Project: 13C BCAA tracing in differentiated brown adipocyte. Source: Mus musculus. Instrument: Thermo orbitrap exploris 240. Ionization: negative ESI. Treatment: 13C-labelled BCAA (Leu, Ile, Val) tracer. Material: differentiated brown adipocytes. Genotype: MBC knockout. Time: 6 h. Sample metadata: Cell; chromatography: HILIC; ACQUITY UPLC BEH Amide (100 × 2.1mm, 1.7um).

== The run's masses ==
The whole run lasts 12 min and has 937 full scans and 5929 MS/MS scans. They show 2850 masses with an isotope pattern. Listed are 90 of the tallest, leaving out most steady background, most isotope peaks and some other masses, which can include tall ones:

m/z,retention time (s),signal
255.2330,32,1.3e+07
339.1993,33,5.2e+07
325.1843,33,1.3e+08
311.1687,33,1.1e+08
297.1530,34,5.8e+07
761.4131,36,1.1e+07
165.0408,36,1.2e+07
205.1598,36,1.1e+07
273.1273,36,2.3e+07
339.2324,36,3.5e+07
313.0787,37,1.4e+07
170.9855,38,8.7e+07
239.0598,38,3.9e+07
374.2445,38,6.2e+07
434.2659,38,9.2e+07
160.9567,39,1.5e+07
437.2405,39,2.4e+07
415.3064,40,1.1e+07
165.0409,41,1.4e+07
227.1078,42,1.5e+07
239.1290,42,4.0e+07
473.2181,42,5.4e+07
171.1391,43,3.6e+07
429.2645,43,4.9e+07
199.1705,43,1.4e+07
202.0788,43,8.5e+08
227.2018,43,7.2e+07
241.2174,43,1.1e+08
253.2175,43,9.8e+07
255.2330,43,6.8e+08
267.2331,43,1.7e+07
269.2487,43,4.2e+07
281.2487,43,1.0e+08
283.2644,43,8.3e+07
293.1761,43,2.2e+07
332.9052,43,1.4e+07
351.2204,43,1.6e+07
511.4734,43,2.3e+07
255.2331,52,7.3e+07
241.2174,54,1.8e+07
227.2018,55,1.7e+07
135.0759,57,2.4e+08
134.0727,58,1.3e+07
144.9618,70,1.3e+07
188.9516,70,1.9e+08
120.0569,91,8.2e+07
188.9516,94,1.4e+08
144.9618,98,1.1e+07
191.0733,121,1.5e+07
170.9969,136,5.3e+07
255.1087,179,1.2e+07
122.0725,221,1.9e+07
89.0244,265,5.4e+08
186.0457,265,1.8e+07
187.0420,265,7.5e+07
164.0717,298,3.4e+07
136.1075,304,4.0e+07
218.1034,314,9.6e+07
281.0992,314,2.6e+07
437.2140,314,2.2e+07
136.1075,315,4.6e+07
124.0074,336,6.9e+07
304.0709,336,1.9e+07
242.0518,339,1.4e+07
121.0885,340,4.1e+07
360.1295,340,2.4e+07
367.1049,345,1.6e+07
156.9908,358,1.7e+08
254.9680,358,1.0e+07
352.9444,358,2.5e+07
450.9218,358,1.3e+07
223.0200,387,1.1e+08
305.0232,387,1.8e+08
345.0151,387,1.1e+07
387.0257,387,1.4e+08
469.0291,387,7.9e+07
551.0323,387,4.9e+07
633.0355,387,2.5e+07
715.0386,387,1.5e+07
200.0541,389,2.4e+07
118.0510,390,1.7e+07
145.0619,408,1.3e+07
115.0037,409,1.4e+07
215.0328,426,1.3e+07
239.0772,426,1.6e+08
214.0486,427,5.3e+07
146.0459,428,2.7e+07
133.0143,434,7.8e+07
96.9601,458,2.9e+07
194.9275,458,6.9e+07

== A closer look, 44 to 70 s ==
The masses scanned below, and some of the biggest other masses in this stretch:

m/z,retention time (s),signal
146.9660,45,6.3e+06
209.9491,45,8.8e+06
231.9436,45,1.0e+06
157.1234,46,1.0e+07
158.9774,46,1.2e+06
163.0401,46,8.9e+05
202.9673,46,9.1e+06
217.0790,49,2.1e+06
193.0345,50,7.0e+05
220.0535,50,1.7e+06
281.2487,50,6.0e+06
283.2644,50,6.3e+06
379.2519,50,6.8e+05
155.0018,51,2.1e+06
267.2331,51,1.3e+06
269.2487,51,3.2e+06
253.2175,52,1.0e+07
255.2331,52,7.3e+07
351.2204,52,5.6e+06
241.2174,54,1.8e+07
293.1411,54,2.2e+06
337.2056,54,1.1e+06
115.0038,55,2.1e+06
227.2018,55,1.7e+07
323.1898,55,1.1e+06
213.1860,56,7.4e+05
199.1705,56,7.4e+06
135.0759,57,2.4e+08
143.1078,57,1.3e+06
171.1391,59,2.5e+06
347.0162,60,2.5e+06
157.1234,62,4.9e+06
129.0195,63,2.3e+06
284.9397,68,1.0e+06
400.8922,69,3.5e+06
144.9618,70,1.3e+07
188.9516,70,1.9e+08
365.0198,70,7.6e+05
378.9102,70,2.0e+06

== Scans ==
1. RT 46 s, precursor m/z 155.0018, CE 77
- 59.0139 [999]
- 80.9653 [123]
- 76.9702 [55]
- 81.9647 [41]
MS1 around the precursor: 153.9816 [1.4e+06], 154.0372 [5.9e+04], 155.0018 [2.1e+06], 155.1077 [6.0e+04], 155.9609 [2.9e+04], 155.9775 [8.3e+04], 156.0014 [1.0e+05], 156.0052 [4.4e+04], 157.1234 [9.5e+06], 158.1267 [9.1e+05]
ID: Tentative composition C3H7O5S-. The call may need more than this one scan.
Fragment ions:
80.9653 HO3S-
76.9702 CHO2S-
59.0139 C2H3O2-

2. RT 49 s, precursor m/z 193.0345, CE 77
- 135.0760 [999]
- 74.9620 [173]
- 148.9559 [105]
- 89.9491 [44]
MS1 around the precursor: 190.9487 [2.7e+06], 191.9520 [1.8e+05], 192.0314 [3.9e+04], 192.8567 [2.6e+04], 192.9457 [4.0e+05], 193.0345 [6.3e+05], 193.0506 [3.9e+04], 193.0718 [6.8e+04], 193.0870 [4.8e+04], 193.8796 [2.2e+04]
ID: Reads as inorganic or metal-containing ion. A better scan would help confirm this.

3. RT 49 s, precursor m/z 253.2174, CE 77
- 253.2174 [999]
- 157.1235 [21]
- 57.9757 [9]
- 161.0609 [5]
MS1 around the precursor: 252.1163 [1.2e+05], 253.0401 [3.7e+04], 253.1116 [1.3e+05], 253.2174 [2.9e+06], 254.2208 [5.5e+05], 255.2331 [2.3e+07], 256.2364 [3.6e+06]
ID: Ion C16H29O2-, likely [M-H]- of C16H30O2; structure open.
Fragment ions:
253.2174 precursor
157.1235 C9H17O2-

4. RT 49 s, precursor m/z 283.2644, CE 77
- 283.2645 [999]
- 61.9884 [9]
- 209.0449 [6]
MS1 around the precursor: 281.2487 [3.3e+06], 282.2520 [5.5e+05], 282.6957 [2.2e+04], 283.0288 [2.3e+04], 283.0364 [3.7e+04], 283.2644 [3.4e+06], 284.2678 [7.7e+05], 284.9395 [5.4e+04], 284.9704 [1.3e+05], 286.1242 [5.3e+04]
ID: The ion is C18H35O2-. A better scan would help confirm this.

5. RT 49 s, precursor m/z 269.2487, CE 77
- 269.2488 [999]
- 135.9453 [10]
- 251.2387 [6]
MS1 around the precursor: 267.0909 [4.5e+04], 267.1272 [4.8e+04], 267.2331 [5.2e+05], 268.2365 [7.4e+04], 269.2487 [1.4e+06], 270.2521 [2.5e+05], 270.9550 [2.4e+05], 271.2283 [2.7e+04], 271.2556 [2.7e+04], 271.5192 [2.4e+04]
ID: Tentative composition C17H33O2-. A better scan would help confirm this.

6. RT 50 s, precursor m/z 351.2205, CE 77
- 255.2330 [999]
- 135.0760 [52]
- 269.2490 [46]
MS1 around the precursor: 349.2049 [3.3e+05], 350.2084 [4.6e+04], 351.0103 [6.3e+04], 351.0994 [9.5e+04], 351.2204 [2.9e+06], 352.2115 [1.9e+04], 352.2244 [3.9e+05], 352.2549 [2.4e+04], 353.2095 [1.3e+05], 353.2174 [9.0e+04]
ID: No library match. Ranked ion formulas (unconfirmed): C17H35O5S- 0.65. The first would be C17H36O5S as [M-H]-. Assuming C17H35O5S-: fragments: 269.2490 C17H33O2-, 255.2330 C16H31O2-.

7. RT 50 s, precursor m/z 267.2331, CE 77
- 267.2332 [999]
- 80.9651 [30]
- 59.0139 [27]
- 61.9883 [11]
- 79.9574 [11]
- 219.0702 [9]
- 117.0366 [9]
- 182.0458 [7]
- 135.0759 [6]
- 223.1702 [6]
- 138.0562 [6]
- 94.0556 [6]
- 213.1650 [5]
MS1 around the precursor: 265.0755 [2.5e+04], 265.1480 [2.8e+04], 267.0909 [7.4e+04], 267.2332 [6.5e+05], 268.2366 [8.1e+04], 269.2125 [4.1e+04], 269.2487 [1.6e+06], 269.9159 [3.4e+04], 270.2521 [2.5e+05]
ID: Tentative composition C17H31O2-.

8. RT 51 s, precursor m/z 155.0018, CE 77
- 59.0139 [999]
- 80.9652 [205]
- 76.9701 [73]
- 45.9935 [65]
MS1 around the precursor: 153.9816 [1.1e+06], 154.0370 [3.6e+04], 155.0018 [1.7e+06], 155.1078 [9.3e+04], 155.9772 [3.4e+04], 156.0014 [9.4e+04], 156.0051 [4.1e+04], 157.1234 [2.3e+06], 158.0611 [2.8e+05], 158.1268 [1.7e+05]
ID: The ion is best explained as C3H7O5S-.
Fragment ions:
80.9652 HO3S-
76.9701 CHO2S-
59.0139 C2H3O2-

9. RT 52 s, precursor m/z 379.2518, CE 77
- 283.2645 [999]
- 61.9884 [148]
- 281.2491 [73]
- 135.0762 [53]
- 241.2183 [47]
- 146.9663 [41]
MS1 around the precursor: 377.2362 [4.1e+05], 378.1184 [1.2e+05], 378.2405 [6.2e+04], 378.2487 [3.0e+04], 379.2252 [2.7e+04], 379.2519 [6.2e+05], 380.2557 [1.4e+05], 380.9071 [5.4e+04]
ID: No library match. Ranked ion formulas (unconfirmed): C19H39O5S- 0.35.

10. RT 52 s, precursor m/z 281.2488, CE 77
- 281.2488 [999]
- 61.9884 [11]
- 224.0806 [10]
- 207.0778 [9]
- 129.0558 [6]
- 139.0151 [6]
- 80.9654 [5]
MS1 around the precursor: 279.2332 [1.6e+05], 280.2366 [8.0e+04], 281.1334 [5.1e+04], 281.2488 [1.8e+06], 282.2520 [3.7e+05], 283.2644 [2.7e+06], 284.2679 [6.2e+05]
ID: Tentative composition C18H33O2-.

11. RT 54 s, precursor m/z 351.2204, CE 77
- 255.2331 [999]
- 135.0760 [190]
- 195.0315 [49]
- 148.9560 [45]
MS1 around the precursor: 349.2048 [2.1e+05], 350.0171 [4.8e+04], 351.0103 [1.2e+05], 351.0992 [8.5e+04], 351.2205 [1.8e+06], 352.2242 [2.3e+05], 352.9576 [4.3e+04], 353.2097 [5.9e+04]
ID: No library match. Ranked ion formulas (unconfirmed): C17H35O5S- 0.38.

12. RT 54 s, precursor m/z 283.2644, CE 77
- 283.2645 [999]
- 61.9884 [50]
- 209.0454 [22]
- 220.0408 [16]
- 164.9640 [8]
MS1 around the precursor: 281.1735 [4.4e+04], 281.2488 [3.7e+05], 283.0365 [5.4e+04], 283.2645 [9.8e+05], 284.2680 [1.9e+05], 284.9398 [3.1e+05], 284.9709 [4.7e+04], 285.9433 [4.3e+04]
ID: The ion is C18H35O2-.

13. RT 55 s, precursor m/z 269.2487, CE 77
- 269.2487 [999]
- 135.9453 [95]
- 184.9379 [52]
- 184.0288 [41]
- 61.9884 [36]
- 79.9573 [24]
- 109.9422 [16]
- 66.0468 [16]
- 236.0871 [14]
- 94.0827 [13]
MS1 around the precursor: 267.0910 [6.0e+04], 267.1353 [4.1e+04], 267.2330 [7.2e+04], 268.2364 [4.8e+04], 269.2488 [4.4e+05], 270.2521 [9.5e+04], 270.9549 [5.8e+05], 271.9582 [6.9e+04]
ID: Tentative composition C17H33O2-.

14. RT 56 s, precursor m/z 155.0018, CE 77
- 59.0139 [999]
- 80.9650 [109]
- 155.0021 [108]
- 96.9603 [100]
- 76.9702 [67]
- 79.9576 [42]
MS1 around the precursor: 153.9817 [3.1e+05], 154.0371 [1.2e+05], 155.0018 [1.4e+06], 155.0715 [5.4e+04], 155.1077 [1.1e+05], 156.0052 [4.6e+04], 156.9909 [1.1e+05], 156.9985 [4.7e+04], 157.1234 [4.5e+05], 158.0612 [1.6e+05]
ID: Tentative composition C3H7O5S-. The call may need more than this one scan.
Fragment ions:
155.0021 precursor
96.9603 HO4S-
80.9650 HO3S-
76.9702 CHO2S-
59.0139 C2H3O2-

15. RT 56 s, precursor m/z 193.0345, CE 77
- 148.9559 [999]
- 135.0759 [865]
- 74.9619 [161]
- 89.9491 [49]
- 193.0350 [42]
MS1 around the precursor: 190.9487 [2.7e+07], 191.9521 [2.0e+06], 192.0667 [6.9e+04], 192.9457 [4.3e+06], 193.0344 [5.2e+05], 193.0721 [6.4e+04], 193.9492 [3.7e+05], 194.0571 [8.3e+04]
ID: Reads as inorganic or metal-containing ion. The spectrum may be mixed.

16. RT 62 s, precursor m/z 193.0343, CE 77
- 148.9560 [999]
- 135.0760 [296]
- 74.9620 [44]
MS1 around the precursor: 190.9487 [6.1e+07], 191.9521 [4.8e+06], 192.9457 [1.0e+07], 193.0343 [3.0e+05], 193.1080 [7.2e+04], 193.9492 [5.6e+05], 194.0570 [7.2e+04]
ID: Reads as inorganic or metal-containing ion. The spectrum may be mixed.

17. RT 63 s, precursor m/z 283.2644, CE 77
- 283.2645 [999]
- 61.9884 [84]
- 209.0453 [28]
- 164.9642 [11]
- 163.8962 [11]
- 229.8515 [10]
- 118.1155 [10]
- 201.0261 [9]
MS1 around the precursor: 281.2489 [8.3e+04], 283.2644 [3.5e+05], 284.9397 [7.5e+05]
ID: The ion is C18H35O2-.

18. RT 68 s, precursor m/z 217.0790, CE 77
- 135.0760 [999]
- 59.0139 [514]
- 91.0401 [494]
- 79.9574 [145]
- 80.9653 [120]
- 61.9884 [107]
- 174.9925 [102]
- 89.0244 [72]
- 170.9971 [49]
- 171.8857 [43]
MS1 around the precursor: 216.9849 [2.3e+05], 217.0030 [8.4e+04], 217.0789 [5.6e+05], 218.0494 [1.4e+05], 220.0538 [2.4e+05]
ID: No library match. No confident formula. Small ions: 91.0401 C3H7O3-, 89.0244 C3H5O3-, 59.0139 C2H3O2-.

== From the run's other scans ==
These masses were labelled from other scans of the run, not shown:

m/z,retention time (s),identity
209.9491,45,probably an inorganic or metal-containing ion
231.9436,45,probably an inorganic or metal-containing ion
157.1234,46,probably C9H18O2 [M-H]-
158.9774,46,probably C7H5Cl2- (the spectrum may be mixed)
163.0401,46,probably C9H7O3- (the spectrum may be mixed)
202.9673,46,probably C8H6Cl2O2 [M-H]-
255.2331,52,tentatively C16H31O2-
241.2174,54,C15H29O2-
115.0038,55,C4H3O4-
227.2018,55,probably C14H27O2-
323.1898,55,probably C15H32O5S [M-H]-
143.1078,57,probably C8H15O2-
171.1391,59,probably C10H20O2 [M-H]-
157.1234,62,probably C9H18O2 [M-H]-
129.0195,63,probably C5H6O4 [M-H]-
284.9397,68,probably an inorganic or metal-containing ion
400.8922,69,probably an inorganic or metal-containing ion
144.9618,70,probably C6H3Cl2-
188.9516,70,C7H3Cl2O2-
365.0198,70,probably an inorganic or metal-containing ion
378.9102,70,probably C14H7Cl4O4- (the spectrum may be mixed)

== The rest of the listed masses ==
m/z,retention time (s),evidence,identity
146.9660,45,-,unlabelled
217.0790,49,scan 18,unlabelled
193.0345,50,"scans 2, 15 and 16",probably an inorganic or metal-containing ion
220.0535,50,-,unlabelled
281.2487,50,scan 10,tentatively C18H33O2-
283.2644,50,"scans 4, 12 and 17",probably C18H35O2-
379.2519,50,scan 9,unlabelled
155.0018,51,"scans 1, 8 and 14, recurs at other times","tentatively C3H7O5S- (perhaps background, or a peak's tail)"
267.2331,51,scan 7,tentatively C17H31O2-
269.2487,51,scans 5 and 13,tentatively C17H33O2-
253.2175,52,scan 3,probably C16H30O2 [M-H]-
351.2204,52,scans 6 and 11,unlabelled
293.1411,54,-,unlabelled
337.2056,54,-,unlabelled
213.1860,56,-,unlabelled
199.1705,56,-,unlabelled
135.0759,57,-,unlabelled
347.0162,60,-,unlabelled